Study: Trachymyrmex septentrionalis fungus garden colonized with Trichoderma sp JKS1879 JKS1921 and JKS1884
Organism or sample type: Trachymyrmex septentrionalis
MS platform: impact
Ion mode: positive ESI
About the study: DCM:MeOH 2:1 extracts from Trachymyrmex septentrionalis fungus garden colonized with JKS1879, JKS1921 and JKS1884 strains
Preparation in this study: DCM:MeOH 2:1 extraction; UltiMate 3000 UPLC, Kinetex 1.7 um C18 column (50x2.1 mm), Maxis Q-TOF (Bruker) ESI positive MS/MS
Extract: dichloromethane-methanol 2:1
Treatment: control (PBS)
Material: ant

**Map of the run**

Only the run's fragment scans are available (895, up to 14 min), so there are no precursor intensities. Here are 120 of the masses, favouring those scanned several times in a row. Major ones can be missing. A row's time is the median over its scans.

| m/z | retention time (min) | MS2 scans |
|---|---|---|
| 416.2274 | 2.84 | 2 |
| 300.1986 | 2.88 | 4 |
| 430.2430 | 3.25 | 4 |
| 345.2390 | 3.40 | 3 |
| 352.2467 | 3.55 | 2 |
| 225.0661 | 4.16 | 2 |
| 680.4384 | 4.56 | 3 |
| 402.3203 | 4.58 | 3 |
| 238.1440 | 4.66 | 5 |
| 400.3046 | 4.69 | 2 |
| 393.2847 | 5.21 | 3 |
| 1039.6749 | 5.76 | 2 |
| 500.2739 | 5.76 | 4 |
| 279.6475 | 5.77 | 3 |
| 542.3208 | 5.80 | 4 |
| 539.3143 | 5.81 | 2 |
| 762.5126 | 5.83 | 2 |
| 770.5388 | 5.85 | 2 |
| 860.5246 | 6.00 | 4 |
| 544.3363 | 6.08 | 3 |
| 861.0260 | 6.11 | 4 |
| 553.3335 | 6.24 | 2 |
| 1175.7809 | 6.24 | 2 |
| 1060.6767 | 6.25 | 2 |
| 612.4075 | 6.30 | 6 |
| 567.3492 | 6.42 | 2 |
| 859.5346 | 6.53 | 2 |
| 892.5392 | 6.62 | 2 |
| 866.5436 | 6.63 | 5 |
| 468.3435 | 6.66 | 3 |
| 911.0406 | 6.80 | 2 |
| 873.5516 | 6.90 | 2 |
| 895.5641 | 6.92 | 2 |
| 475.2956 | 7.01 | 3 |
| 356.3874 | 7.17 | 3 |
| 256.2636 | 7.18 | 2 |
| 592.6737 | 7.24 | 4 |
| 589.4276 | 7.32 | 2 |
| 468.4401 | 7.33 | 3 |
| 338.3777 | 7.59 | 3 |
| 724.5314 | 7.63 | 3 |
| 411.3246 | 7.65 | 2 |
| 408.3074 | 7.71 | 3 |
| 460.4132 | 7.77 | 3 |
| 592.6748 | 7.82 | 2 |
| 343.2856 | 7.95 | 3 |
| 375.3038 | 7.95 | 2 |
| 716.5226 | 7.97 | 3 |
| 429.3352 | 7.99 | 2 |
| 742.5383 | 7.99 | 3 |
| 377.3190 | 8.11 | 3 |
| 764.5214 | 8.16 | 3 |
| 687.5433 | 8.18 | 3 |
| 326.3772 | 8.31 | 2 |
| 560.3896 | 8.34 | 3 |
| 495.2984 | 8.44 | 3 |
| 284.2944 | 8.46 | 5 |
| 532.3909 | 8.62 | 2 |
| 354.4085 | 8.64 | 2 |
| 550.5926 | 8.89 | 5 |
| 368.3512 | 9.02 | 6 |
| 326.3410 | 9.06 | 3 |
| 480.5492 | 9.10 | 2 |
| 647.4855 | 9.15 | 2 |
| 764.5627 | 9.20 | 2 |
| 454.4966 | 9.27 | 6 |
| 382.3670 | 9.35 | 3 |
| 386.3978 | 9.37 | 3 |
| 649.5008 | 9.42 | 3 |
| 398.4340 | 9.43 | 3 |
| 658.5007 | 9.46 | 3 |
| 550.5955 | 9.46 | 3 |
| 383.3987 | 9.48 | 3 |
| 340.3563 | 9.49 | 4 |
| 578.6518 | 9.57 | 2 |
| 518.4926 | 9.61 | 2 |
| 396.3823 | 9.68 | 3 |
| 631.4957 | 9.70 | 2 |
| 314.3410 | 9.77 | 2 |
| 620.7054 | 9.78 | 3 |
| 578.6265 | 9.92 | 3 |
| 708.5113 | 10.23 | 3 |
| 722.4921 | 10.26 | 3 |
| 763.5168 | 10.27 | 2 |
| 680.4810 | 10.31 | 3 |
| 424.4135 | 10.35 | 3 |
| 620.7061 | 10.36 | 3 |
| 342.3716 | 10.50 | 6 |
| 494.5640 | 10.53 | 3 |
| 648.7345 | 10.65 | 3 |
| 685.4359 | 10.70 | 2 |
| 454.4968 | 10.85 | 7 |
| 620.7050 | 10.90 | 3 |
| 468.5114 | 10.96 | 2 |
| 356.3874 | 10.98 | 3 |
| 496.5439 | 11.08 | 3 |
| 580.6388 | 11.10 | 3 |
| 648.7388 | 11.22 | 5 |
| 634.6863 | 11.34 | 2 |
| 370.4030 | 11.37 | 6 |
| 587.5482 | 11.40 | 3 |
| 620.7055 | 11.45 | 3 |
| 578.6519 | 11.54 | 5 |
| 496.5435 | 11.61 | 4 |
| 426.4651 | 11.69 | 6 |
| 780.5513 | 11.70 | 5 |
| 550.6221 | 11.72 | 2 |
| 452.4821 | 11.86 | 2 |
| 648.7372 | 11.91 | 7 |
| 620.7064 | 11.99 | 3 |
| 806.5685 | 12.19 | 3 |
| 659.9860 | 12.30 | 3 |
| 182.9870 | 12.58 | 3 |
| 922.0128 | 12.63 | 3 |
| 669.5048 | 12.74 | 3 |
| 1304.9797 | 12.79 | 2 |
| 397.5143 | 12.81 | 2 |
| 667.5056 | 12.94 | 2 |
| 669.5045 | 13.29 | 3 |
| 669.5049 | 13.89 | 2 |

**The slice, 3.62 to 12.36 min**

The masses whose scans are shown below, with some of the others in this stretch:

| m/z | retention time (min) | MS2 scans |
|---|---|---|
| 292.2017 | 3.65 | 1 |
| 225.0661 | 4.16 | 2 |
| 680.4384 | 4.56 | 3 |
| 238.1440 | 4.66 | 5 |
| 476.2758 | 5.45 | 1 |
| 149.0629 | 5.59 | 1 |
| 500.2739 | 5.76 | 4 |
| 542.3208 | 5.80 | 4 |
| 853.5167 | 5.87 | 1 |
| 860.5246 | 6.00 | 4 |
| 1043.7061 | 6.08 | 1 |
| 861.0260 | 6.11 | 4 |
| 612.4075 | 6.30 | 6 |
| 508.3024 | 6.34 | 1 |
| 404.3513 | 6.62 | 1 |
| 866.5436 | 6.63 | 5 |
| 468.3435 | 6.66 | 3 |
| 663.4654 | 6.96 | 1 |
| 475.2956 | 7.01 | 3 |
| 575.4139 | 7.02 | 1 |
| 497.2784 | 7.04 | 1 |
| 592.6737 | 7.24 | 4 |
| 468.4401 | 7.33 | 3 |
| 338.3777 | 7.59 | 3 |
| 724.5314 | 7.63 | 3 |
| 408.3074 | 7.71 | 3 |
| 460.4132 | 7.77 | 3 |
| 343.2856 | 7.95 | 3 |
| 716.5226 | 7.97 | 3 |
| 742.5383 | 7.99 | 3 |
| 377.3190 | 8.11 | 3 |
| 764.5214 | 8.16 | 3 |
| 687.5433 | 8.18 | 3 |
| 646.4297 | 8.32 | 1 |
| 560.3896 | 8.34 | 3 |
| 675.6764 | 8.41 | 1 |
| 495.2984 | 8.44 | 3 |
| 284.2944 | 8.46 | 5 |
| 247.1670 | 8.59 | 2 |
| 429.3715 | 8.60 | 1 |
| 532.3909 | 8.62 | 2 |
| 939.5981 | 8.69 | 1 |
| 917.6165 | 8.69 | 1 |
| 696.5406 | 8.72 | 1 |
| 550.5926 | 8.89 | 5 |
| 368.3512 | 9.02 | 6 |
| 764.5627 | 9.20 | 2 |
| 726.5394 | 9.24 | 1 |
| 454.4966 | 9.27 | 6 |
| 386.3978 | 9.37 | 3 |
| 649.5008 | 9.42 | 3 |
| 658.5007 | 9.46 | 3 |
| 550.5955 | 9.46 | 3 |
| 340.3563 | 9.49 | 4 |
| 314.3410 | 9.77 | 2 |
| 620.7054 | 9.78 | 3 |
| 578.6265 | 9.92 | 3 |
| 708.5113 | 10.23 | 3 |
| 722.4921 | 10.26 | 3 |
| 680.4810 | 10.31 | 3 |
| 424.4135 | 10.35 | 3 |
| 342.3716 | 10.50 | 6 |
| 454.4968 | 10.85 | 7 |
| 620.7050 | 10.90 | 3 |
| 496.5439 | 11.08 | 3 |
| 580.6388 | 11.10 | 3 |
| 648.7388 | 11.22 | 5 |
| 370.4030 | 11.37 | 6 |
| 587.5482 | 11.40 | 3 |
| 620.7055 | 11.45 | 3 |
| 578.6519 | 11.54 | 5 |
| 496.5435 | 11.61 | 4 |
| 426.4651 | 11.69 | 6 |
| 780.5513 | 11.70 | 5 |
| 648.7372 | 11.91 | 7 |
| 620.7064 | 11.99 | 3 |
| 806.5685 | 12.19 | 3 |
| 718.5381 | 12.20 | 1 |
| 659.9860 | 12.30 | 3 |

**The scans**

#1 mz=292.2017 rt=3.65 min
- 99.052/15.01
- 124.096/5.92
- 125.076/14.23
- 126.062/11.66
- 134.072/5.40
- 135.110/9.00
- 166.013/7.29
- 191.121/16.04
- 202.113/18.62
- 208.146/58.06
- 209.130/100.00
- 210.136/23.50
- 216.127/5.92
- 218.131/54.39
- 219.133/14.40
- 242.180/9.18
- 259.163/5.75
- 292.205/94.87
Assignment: Ion C16H26N3O2+, likely [M+H]+ of C16H25N3O2; structure open. Confidence 0.93. Class: Organonitrogen compounds.
Structure candidates for C16H25N3O2 [M+H]+, most likely first:
- Cc1cc(NC(=O)C(C)(C)C)ncc1NC(=O)C(C)(C)C (16%)
- Cc1cnc(NC(=O)C(C)(C)C)cc1NC(=O)C(C)(C)C (in silico) (4%)
- something else (80%)
Assigned peaks:
- 134.072: C7H8N3+
- 208.146: C11H18N3O+ loss of C5H8O
- 209.130: C11H17N2O2+ loss of C5H9N
- 218.131: C12H16N3O+ loss of C4H10O
- 292.205: C16H26N3O2+ precursor

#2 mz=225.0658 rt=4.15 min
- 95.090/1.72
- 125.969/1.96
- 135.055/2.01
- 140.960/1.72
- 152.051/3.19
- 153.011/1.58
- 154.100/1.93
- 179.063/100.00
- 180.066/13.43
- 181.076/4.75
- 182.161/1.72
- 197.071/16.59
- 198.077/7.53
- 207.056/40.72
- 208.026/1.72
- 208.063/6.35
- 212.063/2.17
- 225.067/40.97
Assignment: phenazine-1-carboxylic acid, O=C(O)c1cccc2nc3ccccc3nc12; C13H8N2O2, [M+H]+. No standard was run. Confidence 0.94. Class: Diazanaphthalenes.
Structure candidates for C13H8N2O2 [M+H]+, most likely first:
- phenazine-1-carboxylic acid, O=C(O)c1cccc2nc3ccccc3nc12 (94%)
- something else (6%)
Assigned peaks:
- 179.063: C12H7N2+ loss of CH2O2
- 181.076: C12H9N2+ loss of CO2
- 197.071: C12H9N2O+ loss of CO
- 207.056: C13H7N2O+ loss of H2O
- 225.067: C13H9N2O2+ precursor

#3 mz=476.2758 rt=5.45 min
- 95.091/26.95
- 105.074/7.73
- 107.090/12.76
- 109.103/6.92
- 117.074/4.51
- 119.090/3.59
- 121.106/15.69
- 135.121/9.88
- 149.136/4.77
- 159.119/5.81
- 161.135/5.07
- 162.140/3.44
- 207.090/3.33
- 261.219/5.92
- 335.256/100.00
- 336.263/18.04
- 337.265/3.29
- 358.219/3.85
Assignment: Level 3: LPE 18:3 | C23H42NO7P | [M+H]+.
Assigned peaks:
- 109.103: C8H13+
- 159.119: C12H15+
- 161.135: C12H17+

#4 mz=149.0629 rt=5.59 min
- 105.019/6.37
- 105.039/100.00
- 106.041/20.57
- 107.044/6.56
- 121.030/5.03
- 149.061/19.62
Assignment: Tentative composition C6H13O2S+. A better scan would help confirm this. Some main peaks are unassigned, so the spectrum may be mixed.

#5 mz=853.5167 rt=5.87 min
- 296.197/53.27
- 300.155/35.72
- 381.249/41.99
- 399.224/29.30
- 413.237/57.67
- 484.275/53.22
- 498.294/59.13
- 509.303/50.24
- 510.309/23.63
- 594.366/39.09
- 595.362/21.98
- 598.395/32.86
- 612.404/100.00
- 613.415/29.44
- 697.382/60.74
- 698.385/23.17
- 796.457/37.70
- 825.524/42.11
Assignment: Neutral losses: CO to 825.524. Formula: undetermined. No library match.

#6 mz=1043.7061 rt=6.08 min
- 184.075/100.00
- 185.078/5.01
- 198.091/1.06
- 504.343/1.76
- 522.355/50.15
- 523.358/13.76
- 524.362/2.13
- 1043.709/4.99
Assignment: The ion is C52H105N2O14P2+. Confidence 0.90. Class: Glycerophospholipids.
Assigned peaks:
- 184.075: C5H15NO4P+
- 1043.709: C52H105N2O14P2+ precursor

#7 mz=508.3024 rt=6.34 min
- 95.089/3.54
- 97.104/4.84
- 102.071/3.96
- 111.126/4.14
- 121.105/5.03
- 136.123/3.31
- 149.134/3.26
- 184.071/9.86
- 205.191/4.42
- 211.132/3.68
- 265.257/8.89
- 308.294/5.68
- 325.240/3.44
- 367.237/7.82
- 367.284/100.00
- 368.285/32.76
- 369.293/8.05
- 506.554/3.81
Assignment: The ion is C24H47NO8P+. Confidence 1.00. Class: Glycerophospholipids.
Assigned peaks:
- 367.284: C22H39O4+

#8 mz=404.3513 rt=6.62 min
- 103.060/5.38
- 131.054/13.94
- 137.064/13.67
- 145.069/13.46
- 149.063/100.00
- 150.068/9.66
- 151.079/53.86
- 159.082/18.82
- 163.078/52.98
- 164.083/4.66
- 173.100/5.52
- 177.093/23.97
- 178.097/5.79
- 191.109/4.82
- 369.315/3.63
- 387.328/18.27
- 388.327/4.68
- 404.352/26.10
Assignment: The ion is best explained as C26H46NO2+.
Assigned peaks:
- 159.082: C11H11O+
- 177.093: C11H13O2+
- 191.109: C12H15O2+
- 387.328: C26H43O2+ loss of NH3
- 404.352: C26H46NO2+ precursor

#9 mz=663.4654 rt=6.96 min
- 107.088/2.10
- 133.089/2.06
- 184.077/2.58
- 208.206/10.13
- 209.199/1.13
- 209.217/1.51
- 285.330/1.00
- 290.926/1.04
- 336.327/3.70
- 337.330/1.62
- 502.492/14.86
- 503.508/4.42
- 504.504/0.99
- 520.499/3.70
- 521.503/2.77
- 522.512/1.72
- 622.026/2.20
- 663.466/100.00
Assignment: Tentative composition C33H68NaO11+. Another ion of the same compound would help confirm this.

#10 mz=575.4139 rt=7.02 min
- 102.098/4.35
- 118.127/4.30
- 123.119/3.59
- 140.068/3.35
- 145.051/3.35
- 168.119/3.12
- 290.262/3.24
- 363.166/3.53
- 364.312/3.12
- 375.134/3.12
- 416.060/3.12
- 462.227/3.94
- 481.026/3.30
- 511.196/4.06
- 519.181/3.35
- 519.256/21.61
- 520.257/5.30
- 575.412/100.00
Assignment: Tentative composition C29H60NaO9+. Another ion of the same compound would help confirm this.

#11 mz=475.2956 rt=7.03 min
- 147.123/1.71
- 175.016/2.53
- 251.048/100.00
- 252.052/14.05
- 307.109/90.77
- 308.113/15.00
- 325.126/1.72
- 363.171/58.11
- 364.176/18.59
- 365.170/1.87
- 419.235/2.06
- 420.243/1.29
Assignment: Ion C28H44O4P+, likely [M+H]+ of C28H43O4P; structure open. Confidence 0.90. Class: Organic phosphoric acids and derivatives.
Assigned peaks:
- 251.048: C12H12O4P+
- 307.109: C16H20O4P+
- 363.171: C20H28O4P+

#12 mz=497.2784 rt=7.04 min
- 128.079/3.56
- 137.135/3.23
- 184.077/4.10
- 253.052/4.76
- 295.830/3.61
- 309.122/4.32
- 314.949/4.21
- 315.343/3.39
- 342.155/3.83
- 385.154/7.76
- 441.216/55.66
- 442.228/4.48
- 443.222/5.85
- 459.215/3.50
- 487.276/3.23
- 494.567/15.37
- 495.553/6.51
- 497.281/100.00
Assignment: Elutes with scan 11, and together they fit one molecule, C28H43O4P, as [M+H]+ there and [M+Na]+ here. Tentatively bis(2,4-ditert-butylphenyl) hydrogen phosphate, CC(C)(C)c1ccc(OP(=O)(O)Oc2ccc(C(C)(C)C)cc2C(C)(C)C)c(C(C)(C)C)c1 (C28H43O4P, [M+Na]+). Confidence 0.54. Class: Organic phosphoric acids and derivatives. Another ion of the same compound would help confirm this.
Assigned peaks:
- 309.122: C14H23NaO4P+
- 385.154: C20H27NaO4P+
- 441.216: C24H35NaO4P+ loss of C4H8
- 497.281: C28H43NaO4P+ precursor

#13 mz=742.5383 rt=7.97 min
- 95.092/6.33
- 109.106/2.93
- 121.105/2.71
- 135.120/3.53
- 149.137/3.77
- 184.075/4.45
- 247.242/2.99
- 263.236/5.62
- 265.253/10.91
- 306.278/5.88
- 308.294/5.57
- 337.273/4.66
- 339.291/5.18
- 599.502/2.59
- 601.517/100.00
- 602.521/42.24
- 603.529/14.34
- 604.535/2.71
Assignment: PE 36:3, C41H76NO8P, [M+H]+; phosphatidylethanolamine by its class-specific fragments.
Assigned peaks:
- 265.253: C18H33O+
- 337.273: C21H37O3+
- 339.291: C21H39O3+

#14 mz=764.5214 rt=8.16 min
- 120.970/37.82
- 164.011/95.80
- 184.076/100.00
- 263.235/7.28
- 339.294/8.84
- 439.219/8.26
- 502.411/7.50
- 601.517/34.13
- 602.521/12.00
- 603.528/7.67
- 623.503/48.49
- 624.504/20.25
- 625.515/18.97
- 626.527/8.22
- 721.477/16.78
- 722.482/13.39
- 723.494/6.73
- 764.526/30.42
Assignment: The ion is C41H76NNaO8P+. Confidence 0.98. Class: Glycerophospholipids.
Assigned peaks:
- 120.970: C2H2O4P+
- 184.076: C12H10NO+
- 263.235: C16H32NaO+
- 623.503: C39H68NaO4+
- 721.477: C39H71NaO8P+ loss of C2H5N
- 722.482: C38H70NNaO8P+ loss of C3H6
- 723.494: C39H73NaO8P+ loss of C2H3N
- 764.526: C41H76NNaO8P+ precursor

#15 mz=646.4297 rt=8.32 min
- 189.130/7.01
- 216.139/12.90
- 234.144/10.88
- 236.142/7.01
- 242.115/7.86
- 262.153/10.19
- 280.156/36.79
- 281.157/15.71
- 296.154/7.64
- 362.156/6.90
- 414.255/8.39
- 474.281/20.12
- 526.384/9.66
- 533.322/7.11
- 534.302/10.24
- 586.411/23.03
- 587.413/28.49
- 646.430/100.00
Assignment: Ion C35H61NNaO8+, likely [M+Na]+ of C35H61NO8; structure open. A better scan would help confirm this. Confidence 0.70.
Assigned peaks:
- 216.139: C14H18NO+
- 236.142: C15H19NNa+
- 242.115: C13H17NNaO2+
- 280.156: C15H22NO4+
- 586.411: C33H57NNaO6+ loss of C2H4O2
- 646.430: C35H61NNaO8+ precursor

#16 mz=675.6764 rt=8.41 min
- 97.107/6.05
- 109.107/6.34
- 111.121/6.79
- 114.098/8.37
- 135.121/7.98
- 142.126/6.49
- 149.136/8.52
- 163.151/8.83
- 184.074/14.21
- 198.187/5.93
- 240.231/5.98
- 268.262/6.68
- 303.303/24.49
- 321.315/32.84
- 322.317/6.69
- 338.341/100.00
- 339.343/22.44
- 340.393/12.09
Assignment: Tentative composition C44H87N2O2+. A better scan would help confirm this. Confidence 0.83.
Assigned peaks:
- 198.187: C12H24NO+
- 303.303: C17H39N2O2+
- 321.315: C22H41O+
- 338.341: C22H44NO+

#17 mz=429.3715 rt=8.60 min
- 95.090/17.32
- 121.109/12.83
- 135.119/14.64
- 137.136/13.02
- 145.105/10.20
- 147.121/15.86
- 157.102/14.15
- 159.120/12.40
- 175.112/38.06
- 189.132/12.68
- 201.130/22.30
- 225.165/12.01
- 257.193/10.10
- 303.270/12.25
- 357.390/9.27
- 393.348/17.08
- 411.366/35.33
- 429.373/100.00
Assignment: The ion is C29H49O2+.

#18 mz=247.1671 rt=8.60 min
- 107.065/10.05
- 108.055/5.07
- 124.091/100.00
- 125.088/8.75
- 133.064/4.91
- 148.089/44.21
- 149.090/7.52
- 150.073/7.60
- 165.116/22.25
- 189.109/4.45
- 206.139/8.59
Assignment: Tentative composition C12H19N6+. A better scan would help confirm this. Some main peaks are unassigned, so the spectrum may be mixed.

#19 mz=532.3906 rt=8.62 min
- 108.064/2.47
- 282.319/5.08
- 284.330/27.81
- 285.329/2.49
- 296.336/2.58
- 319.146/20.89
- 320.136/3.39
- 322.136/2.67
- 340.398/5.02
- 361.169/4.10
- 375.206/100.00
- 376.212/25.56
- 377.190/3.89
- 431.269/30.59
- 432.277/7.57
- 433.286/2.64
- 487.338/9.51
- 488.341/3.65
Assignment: The ion is C32H55NO3P+. A better scan would help confirm this.

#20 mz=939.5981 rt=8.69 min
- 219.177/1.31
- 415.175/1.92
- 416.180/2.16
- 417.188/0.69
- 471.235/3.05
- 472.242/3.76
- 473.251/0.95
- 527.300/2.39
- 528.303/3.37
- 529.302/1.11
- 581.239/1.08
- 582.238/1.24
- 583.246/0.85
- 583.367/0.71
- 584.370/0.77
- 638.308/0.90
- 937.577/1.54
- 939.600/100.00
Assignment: Tentative composition C56H84NaO10+. Confidence 0.57.
Structure candidates for C56H84O10 [M+Na]+, most likely first:
- CC(C)(C)c1cc(CCC(=O)OCC(CO)(COC(=O)CCc2cc(C(C)(C)C)c(O)c(C(C)(C)C)c2)COC(=O)CCc2cc(C(C)(C)C)c(O)c(C(C)(C)C)c2)cc(C(C)(C)C)c1O (38%)
- something else (62%)
Assigned peaks:
- 219.177: C15H23O+
- 939.600: C56H84NaO10+ precursor

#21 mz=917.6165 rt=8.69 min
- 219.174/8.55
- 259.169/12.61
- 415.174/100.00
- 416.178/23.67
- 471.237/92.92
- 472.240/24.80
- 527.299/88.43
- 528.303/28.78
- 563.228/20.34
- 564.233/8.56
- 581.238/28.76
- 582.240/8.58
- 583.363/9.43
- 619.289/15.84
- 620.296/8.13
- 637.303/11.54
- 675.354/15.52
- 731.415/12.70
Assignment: Tentatively CC(C)(C)c1cc(CCC(=O)OCC(CO)(COC(=O)CCc2cc(C(C)(C)C)c(O)c(C(C)(C)C)c2)COC(=O)CCc2cc(C(C)(C)C)c(O)c(C(C)(C)C)c2)cc(C(C)(C)C)c1O (C56H84O10, [M+H]+). A better scan would help confirm this. Confidence 0.66.
Structure candidates for C56H84O10 [M+H]+, most likely first:
- CC(C)(C)c1cc(CCC(=O)OCC(CO)(COC(=O)CCc2cc(C(C)(C)C)c(O)c(C(C)(C)C)c2)COC(=O)CCc2cc(C(C)(C)C)c(O)c(C(C)(C)C)c2)cc(C(C)(C)C)c1O (66%)
- something else (34%)
Assigned peaks:
- 219.174: C15H23O+
- 259.169: C17H23O2+
- 415.174: C30H23O2+
- 527.299: C31H43O7+
- 563.228: C32H35O9+
- 581.238: C32H37O10+
- 583.363: C35H51O7+
- 619.289: C36H43O9+
- 637.303: C36H45O10+
- 675.354: C40H51O9+
- 731.415: C44H59O9+

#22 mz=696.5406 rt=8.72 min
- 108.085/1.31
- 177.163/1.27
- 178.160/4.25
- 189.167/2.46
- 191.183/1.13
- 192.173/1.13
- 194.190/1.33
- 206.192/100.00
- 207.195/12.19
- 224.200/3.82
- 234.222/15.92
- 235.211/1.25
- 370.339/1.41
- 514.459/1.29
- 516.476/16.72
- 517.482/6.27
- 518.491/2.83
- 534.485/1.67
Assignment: A weak lead: HexCer 34:3;O2, C40H73NO8, [M+H]+. Confidence 0.60.
Assigned peaks:
- 178.160: C12H20N+
- 206.192: C14H24N+
- 234.222: C16H28N+

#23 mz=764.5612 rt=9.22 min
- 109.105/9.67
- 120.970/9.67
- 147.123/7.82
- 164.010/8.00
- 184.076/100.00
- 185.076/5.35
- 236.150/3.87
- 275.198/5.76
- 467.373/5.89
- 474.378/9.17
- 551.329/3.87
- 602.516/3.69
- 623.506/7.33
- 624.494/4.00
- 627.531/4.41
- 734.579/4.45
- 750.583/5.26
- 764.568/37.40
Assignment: Lipid: PC O-36:6 (C44H78NO7P, [M+H]+).
Assigned peaks:
- 120.970: C2H2O4P+
- 764.568: C44H79NO7P+ precursor

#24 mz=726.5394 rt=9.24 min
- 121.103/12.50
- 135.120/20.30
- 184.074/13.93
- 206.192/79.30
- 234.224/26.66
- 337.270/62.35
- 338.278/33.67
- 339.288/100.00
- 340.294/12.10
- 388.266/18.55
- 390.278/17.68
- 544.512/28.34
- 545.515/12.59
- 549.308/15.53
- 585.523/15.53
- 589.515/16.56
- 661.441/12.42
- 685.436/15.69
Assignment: Tentative composition C41H77NO7P+.

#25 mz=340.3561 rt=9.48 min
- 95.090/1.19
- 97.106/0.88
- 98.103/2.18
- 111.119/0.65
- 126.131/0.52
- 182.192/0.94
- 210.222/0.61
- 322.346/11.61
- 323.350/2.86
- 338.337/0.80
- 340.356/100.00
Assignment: Ion C22H46NO+, likely [M+H]+ of C22H45NO; structure open. Confidence 0.92.
Structure candidates for C22H45NO [M+H]+, most likely first:
- 2-[[(Z)-icos-11-enyl]amino]ethanol, CCCCCCCCC=CCCCCCCCCCCNCCO (28%)
- 3-(nonadec-1-enylamino)propan-1-ol, CCCCCCCCCCCCCCCCCC=CNCCCO (6%)
- CCCCCCCCCCCCCCCCC1CCC(O)C(C)N1 (in silico) (3%)
- something else (63%)
Assigned peaks:
- 182.192: C12H24N+
- 210.222: C14H28N+
- 322.346: C22H44N+ loss of H2O
- 340.356: C22H46NO+ precursor

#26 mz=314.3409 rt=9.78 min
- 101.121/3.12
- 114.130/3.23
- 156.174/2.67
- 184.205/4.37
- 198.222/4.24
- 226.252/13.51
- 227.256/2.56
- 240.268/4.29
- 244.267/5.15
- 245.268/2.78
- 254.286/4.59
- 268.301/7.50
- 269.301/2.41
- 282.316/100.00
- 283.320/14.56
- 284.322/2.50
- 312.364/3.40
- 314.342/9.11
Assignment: Ion C20H44NO+, likely [M+H]+ of C20H43NO; structure open. Confidence 0.91.
Assigned peaks:
- 198.222: C13H28N+
- 226.252: C15H32N+ loss of C5H12O
- 244.267: C15H34NO+ loss of C5H10
- 254.286: C17H36N+ loss of C3H8O
- 268.301: C18H38N+ loss of C2H6O
- 282.316: C19H40N+ loss of CH4O
- 314.342: C20H44NO+ precursor

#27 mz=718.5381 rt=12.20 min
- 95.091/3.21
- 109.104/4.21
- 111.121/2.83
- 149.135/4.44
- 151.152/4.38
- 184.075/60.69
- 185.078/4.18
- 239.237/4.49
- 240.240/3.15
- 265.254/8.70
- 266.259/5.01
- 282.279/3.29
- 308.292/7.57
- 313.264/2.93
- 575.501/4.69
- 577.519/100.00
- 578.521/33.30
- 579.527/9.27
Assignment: The ion is C39H77NO8P+. Confidence 1.00. Class: Glycerophospholipids.
Assigned peaks:
- 239.237: C16H31O+
- 265.254: C18H33O+
- 577.519: C37H69O4+

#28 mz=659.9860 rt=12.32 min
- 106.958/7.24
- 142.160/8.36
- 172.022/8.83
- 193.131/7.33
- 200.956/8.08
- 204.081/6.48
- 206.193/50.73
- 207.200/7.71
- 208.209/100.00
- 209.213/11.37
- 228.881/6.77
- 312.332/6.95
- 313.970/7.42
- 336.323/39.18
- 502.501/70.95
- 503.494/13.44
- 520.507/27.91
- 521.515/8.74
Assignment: Low-mass fragments fit 142.160 C9H20N+. Formula: undetermined. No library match.

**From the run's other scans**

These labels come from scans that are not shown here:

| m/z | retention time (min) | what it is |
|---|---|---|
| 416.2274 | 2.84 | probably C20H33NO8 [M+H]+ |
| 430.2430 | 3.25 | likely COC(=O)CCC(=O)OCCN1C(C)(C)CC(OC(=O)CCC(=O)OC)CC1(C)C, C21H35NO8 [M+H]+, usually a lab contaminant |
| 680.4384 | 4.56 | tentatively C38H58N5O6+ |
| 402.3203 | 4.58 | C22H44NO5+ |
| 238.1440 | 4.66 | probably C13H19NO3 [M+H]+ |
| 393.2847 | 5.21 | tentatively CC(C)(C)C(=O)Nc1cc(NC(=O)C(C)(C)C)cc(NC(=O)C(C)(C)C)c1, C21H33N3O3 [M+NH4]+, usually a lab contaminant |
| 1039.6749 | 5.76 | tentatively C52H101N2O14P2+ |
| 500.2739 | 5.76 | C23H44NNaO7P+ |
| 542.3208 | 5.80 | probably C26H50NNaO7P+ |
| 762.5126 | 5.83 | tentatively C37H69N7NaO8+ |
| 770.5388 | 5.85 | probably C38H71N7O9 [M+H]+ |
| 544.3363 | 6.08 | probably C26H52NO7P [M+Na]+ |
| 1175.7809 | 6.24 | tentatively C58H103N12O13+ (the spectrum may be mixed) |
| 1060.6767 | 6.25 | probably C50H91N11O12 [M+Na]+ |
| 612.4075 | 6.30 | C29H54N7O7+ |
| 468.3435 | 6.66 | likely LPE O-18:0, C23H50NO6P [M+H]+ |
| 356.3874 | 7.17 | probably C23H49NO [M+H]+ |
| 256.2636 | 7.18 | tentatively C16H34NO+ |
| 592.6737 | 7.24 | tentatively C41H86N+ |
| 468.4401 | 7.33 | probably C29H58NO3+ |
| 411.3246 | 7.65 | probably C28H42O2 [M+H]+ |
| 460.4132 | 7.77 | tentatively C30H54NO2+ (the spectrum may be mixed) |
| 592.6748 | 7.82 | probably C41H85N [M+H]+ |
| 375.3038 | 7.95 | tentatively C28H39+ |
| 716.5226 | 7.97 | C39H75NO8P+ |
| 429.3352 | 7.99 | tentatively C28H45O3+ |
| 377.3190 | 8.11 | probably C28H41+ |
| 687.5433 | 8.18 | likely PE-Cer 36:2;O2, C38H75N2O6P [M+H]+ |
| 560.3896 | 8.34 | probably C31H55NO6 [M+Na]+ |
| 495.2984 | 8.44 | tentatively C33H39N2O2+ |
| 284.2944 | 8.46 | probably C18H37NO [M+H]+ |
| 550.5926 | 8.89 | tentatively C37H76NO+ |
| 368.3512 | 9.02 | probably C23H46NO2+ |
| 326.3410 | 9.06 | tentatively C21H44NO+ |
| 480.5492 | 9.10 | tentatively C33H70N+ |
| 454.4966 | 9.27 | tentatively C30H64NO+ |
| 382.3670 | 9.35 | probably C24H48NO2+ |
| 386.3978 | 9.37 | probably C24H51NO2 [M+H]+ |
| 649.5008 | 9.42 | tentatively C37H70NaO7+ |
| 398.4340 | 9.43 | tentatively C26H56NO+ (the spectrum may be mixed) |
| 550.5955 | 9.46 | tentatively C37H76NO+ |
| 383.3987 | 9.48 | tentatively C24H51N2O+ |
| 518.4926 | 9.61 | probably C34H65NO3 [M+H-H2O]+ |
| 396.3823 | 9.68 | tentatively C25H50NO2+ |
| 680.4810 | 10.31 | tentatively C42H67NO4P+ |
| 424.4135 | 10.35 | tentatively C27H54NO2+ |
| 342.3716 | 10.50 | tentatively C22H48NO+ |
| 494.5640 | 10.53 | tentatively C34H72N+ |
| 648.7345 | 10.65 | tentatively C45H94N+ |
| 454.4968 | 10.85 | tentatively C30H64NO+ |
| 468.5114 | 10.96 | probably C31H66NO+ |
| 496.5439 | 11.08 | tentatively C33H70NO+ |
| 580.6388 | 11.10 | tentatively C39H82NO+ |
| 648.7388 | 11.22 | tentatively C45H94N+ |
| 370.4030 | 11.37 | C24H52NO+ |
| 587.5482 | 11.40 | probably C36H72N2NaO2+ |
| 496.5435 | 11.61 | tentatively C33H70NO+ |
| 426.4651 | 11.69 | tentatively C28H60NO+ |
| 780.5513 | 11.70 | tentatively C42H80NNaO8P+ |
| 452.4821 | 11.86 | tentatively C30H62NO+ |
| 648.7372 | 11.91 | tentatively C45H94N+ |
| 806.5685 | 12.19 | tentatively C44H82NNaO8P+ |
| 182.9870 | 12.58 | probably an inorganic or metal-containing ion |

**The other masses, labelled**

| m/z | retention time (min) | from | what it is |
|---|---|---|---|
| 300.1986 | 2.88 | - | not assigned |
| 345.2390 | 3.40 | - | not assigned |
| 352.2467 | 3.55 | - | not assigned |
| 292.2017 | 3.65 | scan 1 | probably C16H25N3O2 [M+H]+ |
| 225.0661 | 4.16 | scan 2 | phenazine-1-carboxylic acid, C13H8N2O2 [M+H]+ |
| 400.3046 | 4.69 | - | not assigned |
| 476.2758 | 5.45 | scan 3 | LPE 18:3, C23H42NO7P [M+H]+ |
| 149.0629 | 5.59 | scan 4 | tentatively C6H13O2S+ (the spectrum may be mixed) |
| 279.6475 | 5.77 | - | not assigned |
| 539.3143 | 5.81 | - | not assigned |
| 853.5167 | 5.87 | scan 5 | not assigned |
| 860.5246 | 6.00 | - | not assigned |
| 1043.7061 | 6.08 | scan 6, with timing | probably [2M+H]+ of the molecule that gives 544.3363 (C26H52NO7P) |
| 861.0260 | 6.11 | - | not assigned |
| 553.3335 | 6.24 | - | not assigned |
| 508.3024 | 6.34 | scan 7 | C24H47NO8P+ |
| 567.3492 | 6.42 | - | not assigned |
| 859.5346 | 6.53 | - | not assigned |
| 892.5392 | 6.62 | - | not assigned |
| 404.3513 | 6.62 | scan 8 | C26H46NO2+ |
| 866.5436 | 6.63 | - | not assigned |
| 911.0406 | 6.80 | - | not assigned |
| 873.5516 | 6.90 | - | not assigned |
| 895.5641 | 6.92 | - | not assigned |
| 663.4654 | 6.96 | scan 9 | tentatively C33H68NaO11+ |
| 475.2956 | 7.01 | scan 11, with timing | probably [M+H]+ of the molecule that gives 497.2784 (C28H43O4P), usually a lab contaminant |
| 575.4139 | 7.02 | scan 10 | tentatively C29H60NaO9+ |
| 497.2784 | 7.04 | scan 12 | tentatively bis(2,4-ditert-butylphenyl) hydrogen phosphate, C28H43O4P [M+Na]+, usually a lab contaminant |
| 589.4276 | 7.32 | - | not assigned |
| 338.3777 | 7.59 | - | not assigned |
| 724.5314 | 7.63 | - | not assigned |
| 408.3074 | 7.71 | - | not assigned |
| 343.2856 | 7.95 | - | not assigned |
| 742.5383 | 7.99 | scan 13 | PE 36:3, C41H76NO8P [M+H]+ |
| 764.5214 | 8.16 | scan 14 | C41H76NNaO8P+ |
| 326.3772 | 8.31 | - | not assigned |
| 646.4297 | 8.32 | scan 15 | probably C35H61NO8 [M+Na]+ |
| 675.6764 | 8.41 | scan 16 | tentatively C44H87N2O2+ |
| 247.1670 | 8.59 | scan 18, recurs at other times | tentatively C12H19N6+ (the spectrum may be mixed) (perhaps background, or a peak's tail) |
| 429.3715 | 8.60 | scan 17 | probably C29H49O2+ |
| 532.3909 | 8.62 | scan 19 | probably C32H55NO3P+ |
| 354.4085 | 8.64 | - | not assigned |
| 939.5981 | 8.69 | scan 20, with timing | probably [M+Na]+ of the molecule that gives 917.6165 (C56H84O10), usually a lab contaminant |
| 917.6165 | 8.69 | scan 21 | tentatively CC(C)(C)c1cc(CCC(=O)OCC(CO)(COC(=O)CCc2cc(C(C)(C)C)c(O)c(C(C)(C)C)c2)COC(=O)CCc2cc(C(C)(C)C)c(O)c(C(C)(C)C)c2)cc(C(C)(C)C)c1O, C56H84O10 [M+H]+, usually a lab contaminant |
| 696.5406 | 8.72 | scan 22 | tentatively HexCer 34:3;O2, C40H73NO8 [M+H]+ |
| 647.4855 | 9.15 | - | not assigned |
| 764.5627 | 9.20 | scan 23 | PC O-36:6, C44H78NO7P [M+H]+ |
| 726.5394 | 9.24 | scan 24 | tentatively C41H77NO7P+ |
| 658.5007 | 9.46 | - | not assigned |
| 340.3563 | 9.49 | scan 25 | probably C22H45NO [M+H]+ |
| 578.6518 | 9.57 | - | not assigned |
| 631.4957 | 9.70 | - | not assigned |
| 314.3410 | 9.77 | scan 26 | probably C20H43NO [M+H]+ |
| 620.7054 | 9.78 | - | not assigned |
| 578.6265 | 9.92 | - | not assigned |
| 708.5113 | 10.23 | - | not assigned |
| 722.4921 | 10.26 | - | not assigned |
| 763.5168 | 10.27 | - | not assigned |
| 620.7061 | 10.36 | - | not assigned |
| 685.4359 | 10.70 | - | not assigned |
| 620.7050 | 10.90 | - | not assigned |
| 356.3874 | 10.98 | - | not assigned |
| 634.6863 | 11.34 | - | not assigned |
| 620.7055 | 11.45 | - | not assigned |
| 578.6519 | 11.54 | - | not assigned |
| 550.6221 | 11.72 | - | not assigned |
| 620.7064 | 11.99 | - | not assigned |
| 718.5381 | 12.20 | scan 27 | C39H77NO8P+ |
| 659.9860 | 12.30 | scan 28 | not assigned |
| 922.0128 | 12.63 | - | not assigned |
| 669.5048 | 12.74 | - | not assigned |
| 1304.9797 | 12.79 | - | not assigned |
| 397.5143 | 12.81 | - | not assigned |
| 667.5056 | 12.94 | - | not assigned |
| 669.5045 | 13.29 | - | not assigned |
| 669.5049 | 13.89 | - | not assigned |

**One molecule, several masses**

- At 6.08 min, 2 masses probably come from one molecule, C26H52NO7P: 544.3363 [M+Na]+ and 1043.7061 [2M+H]+.
- At 7.04 min, 2 masses probably come from one molecule, tentatively bis(2,4-ditert-butylphenyl) hydrogen phosphate (C28H43O4P), usually a lab contaminant: 497.2784 [M+Na]+ and 475.2956 [M+H]+.
- At 8.69 min, 2 masses probably come from one molecule, tentatively CC(C)(C)c1cc(CCC(=O)OCC(CO)(COC(=O)CCc2cc(C(C)(C)C)c(O)c(C(C)(C)C)c2)COC(=O)CCc2cc(C(C)(C)C)c(O)c(C(C)(C)C)c2)cc(C(C)(C)C)c1O (C56H84O10), usually a lab contaminant: 917.6165 [M+H]+ and 939.5981 [M+Na]+.